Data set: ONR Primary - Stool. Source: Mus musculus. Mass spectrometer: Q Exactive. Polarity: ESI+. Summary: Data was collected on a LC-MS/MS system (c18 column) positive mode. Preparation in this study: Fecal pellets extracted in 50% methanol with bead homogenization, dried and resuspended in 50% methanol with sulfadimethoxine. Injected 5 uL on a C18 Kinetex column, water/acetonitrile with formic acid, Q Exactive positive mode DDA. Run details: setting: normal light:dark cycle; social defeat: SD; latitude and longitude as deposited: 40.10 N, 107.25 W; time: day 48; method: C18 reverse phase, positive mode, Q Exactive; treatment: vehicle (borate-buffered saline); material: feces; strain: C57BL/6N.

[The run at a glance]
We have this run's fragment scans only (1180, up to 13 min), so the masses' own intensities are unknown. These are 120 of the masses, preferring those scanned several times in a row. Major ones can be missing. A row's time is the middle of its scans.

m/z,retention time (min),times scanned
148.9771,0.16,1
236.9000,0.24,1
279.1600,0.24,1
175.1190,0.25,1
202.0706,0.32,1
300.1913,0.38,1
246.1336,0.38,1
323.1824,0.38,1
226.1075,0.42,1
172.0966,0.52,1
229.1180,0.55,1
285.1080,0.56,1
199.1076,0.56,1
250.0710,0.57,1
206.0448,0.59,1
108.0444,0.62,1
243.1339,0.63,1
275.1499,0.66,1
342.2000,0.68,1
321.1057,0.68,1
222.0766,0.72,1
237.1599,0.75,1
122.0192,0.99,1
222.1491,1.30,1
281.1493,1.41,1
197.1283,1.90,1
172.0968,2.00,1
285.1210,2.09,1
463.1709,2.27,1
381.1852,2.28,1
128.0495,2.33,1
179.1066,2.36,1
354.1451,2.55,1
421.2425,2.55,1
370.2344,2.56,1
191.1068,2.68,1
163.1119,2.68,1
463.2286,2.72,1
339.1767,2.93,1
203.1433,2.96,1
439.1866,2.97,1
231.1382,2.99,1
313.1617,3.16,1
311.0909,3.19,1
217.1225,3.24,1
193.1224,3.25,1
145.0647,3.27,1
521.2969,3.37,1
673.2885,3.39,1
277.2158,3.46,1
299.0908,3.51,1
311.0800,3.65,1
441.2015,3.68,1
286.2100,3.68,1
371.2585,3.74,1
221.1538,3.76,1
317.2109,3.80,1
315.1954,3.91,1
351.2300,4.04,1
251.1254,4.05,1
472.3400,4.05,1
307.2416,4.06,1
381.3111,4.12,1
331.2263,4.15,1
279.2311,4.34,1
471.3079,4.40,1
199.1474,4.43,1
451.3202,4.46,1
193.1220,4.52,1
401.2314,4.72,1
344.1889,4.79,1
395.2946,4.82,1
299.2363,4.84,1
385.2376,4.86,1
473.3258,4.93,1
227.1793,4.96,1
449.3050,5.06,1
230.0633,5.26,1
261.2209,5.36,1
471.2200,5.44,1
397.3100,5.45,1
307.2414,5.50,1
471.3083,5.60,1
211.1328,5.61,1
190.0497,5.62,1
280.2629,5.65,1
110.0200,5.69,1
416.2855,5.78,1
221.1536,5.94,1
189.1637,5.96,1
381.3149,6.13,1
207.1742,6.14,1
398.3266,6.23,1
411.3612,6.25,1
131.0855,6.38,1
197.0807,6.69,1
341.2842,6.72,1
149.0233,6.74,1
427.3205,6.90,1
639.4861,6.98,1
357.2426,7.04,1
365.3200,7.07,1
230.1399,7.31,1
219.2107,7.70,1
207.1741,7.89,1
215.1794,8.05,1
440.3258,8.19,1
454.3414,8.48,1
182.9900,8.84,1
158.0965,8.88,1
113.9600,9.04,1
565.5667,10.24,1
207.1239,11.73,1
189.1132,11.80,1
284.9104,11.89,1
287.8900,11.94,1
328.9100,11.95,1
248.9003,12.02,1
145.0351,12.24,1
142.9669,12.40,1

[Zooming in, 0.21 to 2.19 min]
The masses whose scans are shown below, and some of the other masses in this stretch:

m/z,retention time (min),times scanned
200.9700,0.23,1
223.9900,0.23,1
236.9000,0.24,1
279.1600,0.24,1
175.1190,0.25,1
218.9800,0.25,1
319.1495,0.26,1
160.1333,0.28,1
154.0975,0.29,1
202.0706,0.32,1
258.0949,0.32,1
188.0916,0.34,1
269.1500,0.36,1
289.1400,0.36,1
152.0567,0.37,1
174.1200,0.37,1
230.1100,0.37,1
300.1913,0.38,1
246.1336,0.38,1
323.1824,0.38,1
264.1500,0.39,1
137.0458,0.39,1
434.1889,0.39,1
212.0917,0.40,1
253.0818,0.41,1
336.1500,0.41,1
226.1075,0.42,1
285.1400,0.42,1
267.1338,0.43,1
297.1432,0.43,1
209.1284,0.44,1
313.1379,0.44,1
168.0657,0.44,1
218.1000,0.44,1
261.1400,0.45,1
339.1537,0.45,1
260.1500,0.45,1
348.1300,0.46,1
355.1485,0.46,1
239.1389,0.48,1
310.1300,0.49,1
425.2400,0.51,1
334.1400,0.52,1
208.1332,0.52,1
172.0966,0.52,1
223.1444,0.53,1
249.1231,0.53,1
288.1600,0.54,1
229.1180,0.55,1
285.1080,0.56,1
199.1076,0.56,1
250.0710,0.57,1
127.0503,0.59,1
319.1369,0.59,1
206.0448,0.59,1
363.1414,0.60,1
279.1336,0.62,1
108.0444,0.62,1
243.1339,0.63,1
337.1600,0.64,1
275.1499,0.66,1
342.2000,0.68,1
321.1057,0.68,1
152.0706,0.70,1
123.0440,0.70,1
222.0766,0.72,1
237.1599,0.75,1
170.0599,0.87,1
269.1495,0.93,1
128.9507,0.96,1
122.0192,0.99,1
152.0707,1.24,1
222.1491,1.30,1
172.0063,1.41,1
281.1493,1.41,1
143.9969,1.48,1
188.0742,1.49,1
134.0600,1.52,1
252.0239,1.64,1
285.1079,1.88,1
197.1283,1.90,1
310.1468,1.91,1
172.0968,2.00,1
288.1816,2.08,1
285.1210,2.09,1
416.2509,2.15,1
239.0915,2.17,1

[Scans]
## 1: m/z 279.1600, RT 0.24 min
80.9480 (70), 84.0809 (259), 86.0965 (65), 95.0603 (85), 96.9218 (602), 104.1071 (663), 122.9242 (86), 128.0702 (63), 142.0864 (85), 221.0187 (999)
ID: Small ions: 142.0864 C7H12NO2+, 104.1071 C5H14NO+, 95.0603 C5H7N2+, 86.0965 C5H12N+, 84.0809 C5H10N+.

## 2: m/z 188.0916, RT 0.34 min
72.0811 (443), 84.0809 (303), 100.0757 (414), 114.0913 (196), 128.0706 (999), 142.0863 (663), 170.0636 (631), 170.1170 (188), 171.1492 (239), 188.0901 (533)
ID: Losses from the precursor: CH2O2 to 142.0863, C2H4O2 to 128.0706, C2H2O3 to 114.0913. Small ions: 142.0863 C7H12NO2+, 128.0706 C6H10NO2+, 114.0913 C6H12NO+, 100.0757 C5H10NO+, 84.0809 C5H10N+, 72.0811 C4H10N+.

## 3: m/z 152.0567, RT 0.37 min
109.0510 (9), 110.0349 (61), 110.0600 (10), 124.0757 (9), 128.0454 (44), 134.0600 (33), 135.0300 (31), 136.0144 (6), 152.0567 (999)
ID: Composition C5H6N5O+; not identified further. (p = 1.00). Class: Imidazopyrimidines.
Fragment ions: m/z 109.0510 C4H5N4+; m/z 110.0349 C4H4N3O+; m/z 135.0300 C5H3N4O+; m/z 152.0567 precursor

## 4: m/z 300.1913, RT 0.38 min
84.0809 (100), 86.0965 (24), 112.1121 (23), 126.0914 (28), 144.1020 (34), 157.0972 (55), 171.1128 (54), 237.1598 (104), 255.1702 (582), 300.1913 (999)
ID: Best ion formula, uncertain: C14H26N3O4+. This scan alone may not settle the call. (p = 0.69).
Fragment ions: m/z 84.0809 C5H10N+; m/z 86.0965 C5H12N+; m/z 112.1121 C7H14N+; m/z 126.0914 C7H12NO+; m/z 144.1020 C7H14NO2+; m/z 157.0972 C7H13N2O2+; m/z 171.1128 C8H15N2O2+; m/z 237.1598 C13H21N2O2+; m/z 255.1702 C13H23N2O3+; m/z 300.1913 precursor

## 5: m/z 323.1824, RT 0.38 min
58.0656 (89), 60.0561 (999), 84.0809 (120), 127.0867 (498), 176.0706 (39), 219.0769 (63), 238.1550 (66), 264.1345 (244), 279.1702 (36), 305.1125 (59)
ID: Best ion formula, uncertain: C14H23N6O3+. (p = 0.58).
Fragment ions: m/z 58.0656 C3H8N+; m/z 84.0809 C5H10N+; m/z 127.0867 C6H11N2O+; m/z 219.0769 C11H11N2O3+; m/z 238.1550 C12H20N3O2+; m/z 264.1345 C13H18N3O3+

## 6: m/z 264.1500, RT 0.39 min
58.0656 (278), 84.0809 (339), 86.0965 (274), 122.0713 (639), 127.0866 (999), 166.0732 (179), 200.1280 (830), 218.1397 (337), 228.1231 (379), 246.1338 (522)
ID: Small ions: 127.0866 C6H11N2O+, 86.0965 C5H12N+, 84.0809 C5H10N+, 58.0656 C3H8N+.

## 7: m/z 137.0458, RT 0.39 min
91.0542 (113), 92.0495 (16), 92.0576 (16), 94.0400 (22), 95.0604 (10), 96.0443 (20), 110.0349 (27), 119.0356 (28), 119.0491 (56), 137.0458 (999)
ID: Composition C5H5N4O+; not identified further.

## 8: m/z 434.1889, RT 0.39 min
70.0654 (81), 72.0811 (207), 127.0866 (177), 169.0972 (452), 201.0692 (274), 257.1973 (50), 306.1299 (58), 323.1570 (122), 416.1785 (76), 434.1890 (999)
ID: C17H32N5O4S2+; most likely C17H31N5O4S2 as [M+H]+. No structure assigned. (p = 0.87).
Fragment ions: m/z 70.0654 C4H8N+; m/z 72.0811 C4H10N+; m/z 127.0866 C6H11N2O+; m/z 169.0972 C8H13N2O2+; m/z 257.1973 C12H25N4O2+; m/z 306.1299 C12H24N3O2S2+; m/z 323.1570 C12H27N4O2S2+; m/z 416.1785 C17H30N5O3S2+; m/z 434.1890 precursor

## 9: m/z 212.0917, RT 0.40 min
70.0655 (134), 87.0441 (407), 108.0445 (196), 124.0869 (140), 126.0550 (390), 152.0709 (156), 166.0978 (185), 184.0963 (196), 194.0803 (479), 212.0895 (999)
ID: Losses from the precursor: H2O to 194.0803, CO to 184.0963, C2H4O2 to 152.0709. Formula candidates: C10H14NO4+, score 0.89. Top candidate: [M+H]+ of C10H13NO4. Under C10H14NO4+: peaks explained: 194.0803 C10H12NO3+, 184.0963 C9H14NO3+, 152.0709 C8H10NO2+, 126.0550 C6H8NO2+, 108.0445 C6H6NO+, 87.0441 C4H7O2+, 70.0655 C4H8N+.

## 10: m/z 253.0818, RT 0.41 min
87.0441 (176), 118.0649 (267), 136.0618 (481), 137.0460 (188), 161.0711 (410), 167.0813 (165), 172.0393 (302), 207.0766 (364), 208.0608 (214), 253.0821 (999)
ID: C11H13N2O5+; most likely C11H12N2O5 as [M+H]+. No structure assigned. (p = 0.84).
Structure candidates for C11H12N2O5 [M+H]+, most likely first: 2-[(2-aminobenzoyl)amino]butanedioic acid, Nc1ccccc1C(=O)NC(CC(=O)O)C(=O)O 0.10; not listed 0.90
Fragment ions: m/z 87.0441 C4H7O2+; m/z 118.0649 C8H8N+; m/z 161.0711 C9H9N2O+; m/z 167.0813 C8H11N2O2+; m/z 172.0393 C10H6NO2+; m/z 207.0766 C10H11N2O3+; m/z 208.0608 C10H10NO4+; m/z 253.0821 precursor

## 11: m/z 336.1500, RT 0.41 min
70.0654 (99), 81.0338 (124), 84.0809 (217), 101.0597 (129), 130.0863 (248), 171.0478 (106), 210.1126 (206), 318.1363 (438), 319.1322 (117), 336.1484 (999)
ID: Small ions: 130.0863 C6H12NO2+, 101.0597 C5H9O2+, 84.0809 C5H10N+, 81.0338 C5H5O+, 70.0654 C4H8N+.

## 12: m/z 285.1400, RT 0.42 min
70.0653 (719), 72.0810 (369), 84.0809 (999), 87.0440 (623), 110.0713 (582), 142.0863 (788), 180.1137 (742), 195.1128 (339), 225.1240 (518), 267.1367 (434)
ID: Small ions: 84.0809 C5H10N+, 72.0810 C4H10N+, 70.0653 C4H8N+.

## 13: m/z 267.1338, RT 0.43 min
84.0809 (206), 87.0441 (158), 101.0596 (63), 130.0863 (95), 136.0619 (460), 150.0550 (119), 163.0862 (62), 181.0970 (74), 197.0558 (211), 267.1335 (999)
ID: Best ion formula, uncertain: C13H19N2O4+. This scan alone may not settle the call. (p = 0.80).
Fragment ions: m/z 84.0809 C5H10N+; m/z 87.0441 C4H7O2+; m/z 101.0596 C5H9O2+; m/z 130.0863 C6H12NO2+; m/z 150.0550 C8H8NO2+; m/z 163.0862 C9H11N2O+; m/z 181.0970 C9H13N2O2+; m/z 197.0558 C8H9N2O4+; m/z 267.1335 precursor

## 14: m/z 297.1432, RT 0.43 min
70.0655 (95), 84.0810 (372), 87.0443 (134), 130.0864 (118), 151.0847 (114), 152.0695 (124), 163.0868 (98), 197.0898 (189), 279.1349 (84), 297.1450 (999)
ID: Best ion formula, uncertain: C14H21N2O5+. This scan alone may not settle the call. (p = 0.85).
Fragment ions: m/z 70.0655 C4H8N+; m/z 84.0810 C5H10N+; m/z 87.0443 C4H7O2+; m/z 130.0864 C6H12NO2+; m/z 163.0868 C9H11N2O+; m/z 279.1349 C14H19N2O4+; m/z 297.1450 precursor

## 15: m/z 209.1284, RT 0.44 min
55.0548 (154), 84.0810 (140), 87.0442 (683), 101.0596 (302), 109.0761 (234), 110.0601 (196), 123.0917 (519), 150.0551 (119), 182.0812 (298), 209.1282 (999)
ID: Best ion formula, uncertain: C11H17N2O2+. (p = 0.78).
Fragment ions: m/z 55.0548 C4H7+; m/z 84.0810 C5H10N+; m/z 87.0442 C4H7O2+; m/z 101.0596 C5H9O2+; m/z 109.0761 C6H9N2+; m/z 110.0601 C6H8NO+; m/z 123.0917 C7H11N2+; m/z 150.0551 C8H8NO2+; m/z 209.1282 precursor

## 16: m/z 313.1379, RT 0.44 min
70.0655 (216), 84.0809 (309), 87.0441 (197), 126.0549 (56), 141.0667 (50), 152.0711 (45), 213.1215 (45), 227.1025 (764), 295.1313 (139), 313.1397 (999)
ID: Best ion formula, uncertain: C14H21N2O6+. (p = 0.64).
Fragment ions: m/z 70.0655 C4H8N+; m/z 84.0809 C5H10N+; m/z 87.0441 C4H7O2+; m/z 126.0549 C6H8NO2+; m/z 141.0667 C6H9N2O2+; m/z 152.0711 C8H10NO2+; m/z 227.1025 C10H15N2O4+; m/z 313.1397 precursor

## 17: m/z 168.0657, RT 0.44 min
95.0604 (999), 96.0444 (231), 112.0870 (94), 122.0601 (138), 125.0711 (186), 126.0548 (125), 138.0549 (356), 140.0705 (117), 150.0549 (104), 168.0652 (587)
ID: Best ion formula, uncertain: C8H10NO3+.

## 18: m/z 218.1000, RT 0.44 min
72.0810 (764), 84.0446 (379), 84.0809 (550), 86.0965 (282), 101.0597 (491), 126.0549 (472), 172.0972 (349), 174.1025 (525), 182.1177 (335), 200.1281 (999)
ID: C9H16NO5+; most likely C9H15NO5 as [M+H]+. No structure assigned. (p = 0.71).
Fragment ions: m/z 72.0810 C4H10N+; m/z 84.0446 C4H6NO+; m/z 84.0809 C5H10N+; m/z 86.0965 C5H12N+; m/z 101.0597 C5H9O2+; m/z 126.0549 C6H8NO2+; m/z 172.0972 C8H14NO3+

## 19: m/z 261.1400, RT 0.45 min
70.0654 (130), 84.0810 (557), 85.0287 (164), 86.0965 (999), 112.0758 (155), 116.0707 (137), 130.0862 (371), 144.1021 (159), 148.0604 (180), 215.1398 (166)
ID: Small ions: 144.1021 C7H14NO2+, 116.0707 C5H10NO2+, 112.0758 C6H10NO+, 86.0965 C5H12N+, 84.0810 C5H10N+, 70.0654 C4H8N+.

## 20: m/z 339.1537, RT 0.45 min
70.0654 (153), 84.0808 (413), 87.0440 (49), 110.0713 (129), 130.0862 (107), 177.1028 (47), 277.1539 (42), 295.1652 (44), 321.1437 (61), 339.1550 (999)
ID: C16H23N2O6+; most likely C16H22N2O6 as [M+H]+. No structure assigned. This scan alone may not settle the call. (p = 0.74).
Fragment ions: m/z 70.0654 C4H8N+; m/z 84.0808 C5H10N+; m/z 87.0440 C4H7O2+; m/z 130.0862 C6H12NO2+; m/z 177.1028 C10H13N2O+; m/z 277.1539 C15H21N2O3+; m/z 295.1652 C15H23N2O4+; m/z 321.1437 C16H21N2O5+; m/z 339.1550 precursor

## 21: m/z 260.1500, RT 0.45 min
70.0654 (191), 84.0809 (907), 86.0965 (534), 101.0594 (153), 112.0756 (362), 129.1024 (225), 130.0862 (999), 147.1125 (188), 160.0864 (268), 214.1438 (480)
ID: Best ion formula, uncertain: C12H22NO5+. (p = 0.74).
Fragment ions: m/z 70.0654 C4H8N+; m/z 84.0809 C5H10N+; m/z 86.0965 C5H12N+; m/z 101.0594 C5H9O2+; m/z 112.0756 C6H10NO+; m/z 130.0862 C6H12NO2+; m/z 214.1438 C11H20NO3+

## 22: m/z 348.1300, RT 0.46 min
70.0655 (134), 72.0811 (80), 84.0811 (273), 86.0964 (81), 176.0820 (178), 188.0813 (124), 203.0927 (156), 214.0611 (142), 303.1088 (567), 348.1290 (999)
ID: Losses from the precursor: CH3NO to 303.1088. Small ions: 86.0964 C5H12N+, 84.0811 C5H10N+, 72.0811 C4H10N+, 70.0655 C4H8N+.

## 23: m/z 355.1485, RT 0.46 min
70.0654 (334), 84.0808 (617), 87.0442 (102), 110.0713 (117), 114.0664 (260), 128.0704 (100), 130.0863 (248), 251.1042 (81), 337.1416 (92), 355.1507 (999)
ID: Small ions: 130.0863 C6H12NO2+, 128.0704 C6H10NO2+, 114.0664 C4H8N3O+, 110.0713 C5H8N3+, 87.0442 C4H7O2+, 84.0808 C5H10N+, 70.0654 C4H8N+. Formula candidates: C10H24N6O6P+, score 0.10.

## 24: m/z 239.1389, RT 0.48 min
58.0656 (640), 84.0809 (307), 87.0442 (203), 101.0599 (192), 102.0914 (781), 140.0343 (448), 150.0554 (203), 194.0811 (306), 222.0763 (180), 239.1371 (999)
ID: Losses from the precursor: C2H7N to 194.0811. Formula candidates: C12H19N2O3+, score 0.87. Top candidate: [M+H]+ of C12H18N2O3. Under C12H19N2O3+: peaks explained: 194.0811 C10H12NO3+, 150.0554 C8H8NO2+, 140.0343 C6H6NO3+, 102.0914 C5H12NO+, 101.0599 C5H9O2+, 87.0442 C4H7O2+, 84.0809 C5H10N+, 58.0656 C3H8N+.

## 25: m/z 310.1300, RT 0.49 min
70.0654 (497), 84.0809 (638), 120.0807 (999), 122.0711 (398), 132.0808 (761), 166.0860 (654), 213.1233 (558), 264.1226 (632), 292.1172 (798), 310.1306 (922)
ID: Small ions: 132.0808 C9H10N+, 122.0711 C6H8N3+, 120.0807 C8H10N+, 84.0809 C5H10N+, 70.0654 C4H8N+.

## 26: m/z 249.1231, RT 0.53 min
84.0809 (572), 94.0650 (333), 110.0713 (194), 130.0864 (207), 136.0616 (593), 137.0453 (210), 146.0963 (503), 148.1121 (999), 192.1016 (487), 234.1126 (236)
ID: Best ion formula, uncertain: C13H17N2O3+. Another ion of the same compound would help confirm this. (p = 0.78).
Fragment ions: m/z 84.0809 C5H10N+; m/z 94.0650 C6H8N+; m/z 130.0864 C6H12NO2+; m/z 146.0963 C10H12N+; m/z 148.1121 C10H14N+; m/z 192.1016 C11H14NO2+

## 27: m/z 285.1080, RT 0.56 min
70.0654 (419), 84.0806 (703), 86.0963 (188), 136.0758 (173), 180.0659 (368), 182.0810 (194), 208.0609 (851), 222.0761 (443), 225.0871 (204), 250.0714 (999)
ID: Composition C12H17N2O6+; not identified further. (p = 0.99).
Fragment ions: m/z 70.0654 C4H8N+; m/z 84.0806 C5H10N+; m/z 86.0963 C5H12N+; m/z 136.0758 C8H10NO+; m/z 180.0659 C9H10NO3+; m/z 182.0810 C9H12NO3+; m/z 208.0609 C10H10NO4+; m/z 222.0761 C11H12NO4+; m/z 225.0871 C10H13N2O4+; m/z 250.0714 C12H12NO5+

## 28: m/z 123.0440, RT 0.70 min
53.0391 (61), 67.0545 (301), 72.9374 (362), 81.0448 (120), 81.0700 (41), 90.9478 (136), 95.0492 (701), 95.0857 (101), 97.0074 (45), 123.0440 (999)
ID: Composition C7H7O2+; not identified further. (p = 0.92).
Fragment ions: m/z 53.0391 C4H5+; m/z 67.0545 C5H7+; m/z 95.0492 C6H7O+; m/z 123.0440 precursor

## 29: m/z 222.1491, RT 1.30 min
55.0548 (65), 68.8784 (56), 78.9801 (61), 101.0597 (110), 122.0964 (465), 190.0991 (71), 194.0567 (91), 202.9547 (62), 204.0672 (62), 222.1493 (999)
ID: Composition C13H20NO2+; not identified further. (p = 0.99).
Fragment ions: m/z 55.0548 C4H7+; m/z 101.0597 C5H9O2+; m/z 122.0964 C8H12N+; m/z 190.0991 C12H14O2+•; m/z 222.1493 precursor

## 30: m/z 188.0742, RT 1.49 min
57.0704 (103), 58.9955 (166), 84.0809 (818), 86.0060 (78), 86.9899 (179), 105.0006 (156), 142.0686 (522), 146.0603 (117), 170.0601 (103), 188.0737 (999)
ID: C8H14NO2S+; most likely C8H13NO2S as [M+H]+. No structure assigned. (p = 0.90). Class: Carboxylic acids and derivatives.
Structure candidates for C8H13NO2S [M+H]+, most likely first: 2-butan-2-yl-4,5-dihydro-1,3-thiazole-4-carboxylic acid, CCC(C)C1=NC(C(=O)O)CS1 0.34; CCCCC1=NC(C(=O)O)CS1 (in silico) 0.11; not listed 0.55
Fragment ions: m/z 57.0704 C4H9+; m/z 58.9955 C2H3S+; m/z 84.0809 C5H10N+; m/z 86.0060 C3H4NS+; m/z 86.9899 C3H3OS+; m/z 105.0006 C3H5O2S+; m/z 142.0686 C7H12NS+; m/z 188.0737 precursor

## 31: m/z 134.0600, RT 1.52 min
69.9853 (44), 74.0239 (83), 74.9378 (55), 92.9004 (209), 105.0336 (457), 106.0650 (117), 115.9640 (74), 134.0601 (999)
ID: Composition C8H8NO+; not identified further. (p = 1.00).
Structure candidates, most likely first: 2-Oxindole, O=C1Cc2ccccc2N1 as [M+H]+ 0.13; Mandelonitrile, N#CC(O)c1ccccc1 as [M+H]+ 0.05; N-(hydroxymethyl)benzamide, O=C(NCO)c1ccccc1 as [M+H-H2O]+ 0.04; not listed 0.78
Fragment ions: m/z 105.0336 C7H5O+; m/z 106.0650 C7H8N+; m/z 134.0601 precursor

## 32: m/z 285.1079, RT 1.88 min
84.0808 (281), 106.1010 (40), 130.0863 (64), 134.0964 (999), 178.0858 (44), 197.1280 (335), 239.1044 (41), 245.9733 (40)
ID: Level 4: C12H16N2O6 | [M+H]+.
Fragment ions: m/z 84.0808 C5H10N+; m/z 130.0863 C6H12NO2+; m/z 134.0964 C9H12N+; m/z 178.0858 C10H12NO2+; m/z 197.1280 C10H17N2O2+

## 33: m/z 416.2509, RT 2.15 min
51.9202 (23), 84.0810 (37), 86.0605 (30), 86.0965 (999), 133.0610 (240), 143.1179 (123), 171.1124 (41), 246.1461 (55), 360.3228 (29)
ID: C18H34N5O6+; most likely C18H33N5O6 as [M+H]+. No structure assigned. (p = 0.94).
Fragment ions: m/z 86.0965 C5H12N+; m/z 133.0610 C4H9N2O3+; m/z 143.1179 C7H15N2O+; m/z 171.1124 C8H15N2O2+

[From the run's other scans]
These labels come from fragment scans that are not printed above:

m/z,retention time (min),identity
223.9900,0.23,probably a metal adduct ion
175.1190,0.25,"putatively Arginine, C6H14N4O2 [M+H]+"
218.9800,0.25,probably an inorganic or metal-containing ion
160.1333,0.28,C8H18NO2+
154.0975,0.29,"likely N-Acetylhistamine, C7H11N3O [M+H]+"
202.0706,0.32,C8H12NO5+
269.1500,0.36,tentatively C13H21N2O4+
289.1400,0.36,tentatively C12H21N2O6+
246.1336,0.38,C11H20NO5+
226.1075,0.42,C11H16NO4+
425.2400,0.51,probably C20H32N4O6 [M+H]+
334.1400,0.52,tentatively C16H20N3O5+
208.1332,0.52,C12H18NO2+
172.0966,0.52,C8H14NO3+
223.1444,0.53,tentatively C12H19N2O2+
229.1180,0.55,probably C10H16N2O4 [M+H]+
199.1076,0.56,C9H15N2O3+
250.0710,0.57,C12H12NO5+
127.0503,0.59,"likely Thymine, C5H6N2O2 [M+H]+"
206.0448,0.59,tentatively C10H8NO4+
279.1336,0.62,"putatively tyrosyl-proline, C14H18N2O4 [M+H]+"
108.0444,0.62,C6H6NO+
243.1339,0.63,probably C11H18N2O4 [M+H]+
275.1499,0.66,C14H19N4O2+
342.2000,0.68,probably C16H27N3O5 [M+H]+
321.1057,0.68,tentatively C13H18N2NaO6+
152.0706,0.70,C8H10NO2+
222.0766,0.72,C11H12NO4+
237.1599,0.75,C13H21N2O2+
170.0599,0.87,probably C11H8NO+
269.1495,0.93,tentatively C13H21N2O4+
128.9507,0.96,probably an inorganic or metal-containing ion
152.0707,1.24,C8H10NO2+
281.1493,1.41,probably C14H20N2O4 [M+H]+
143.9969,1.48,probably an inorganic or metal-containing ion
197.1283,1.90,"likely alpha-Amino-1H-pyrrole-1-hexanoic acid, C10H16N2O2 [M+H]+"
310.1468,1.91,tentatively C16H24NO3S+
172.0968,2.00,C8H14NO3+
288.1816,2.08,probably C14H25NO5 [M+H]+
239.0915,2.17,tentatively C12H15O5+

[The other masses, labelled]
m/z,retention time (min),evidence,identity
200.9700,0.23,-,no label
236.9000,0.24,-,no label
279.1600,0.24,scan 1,no label
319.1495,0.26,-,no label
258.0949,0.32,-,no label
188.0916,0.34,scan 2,no label
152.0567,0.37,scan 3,C5H6N5O+
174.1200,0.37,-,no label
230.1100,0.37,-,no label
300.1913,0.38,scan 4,tentatively C14H26N3O4+
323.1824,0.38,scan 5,tentatively C14H23N6O3+
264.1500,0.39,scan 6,no label
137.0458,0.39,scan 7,probably C5H5N4O+
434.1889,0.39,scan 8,probably C17H31N5O4S2 [M+H]+
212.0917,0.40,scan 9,no label
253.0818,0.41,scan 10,probably C11H12N2O5 [M+H]+
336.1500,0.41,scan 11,no label
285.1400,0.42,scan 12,no label
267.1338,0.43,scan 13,tentatively C13H19N2O4+
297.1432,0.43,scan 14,tentatively C14H21N2O5+
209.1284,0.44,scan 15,tentatively C11H17N2O2+
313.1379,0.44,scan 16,tentatively C14H21N2O6+
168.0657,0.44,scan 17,tentatively C8H10NO3+
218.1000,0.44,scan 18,probably C9H15NO5 [M+H]+
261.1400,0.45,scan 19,no label
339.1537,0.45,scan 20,probably C16H22N2O6 [M+H]+
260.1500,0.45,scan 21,tentatively C12H22NO5+
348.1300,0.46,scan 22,no label
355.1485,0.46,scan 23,no label
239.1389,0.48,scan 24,no label
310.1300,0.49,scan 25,no label
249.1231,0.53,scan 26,tentatively C13H17N2O3+
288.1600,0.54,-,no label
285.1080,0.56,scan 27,C12H17N2O6+
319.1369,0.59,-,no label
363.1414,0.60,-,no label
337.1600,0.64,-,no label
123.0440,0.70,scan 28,C7H7O2+
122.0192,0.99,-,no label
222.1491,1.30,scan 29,C13H20NO2+
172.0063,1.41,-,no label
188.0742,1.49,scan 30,probably C8H13NO2S [M+H]+
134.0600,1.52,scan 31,C8H8NO+
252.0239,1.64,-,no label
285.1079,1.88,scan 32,probably C12H16N2O6 [M+H]+
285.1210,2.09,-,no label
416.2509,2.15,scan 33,probably C18H33N5O6 [M+H]+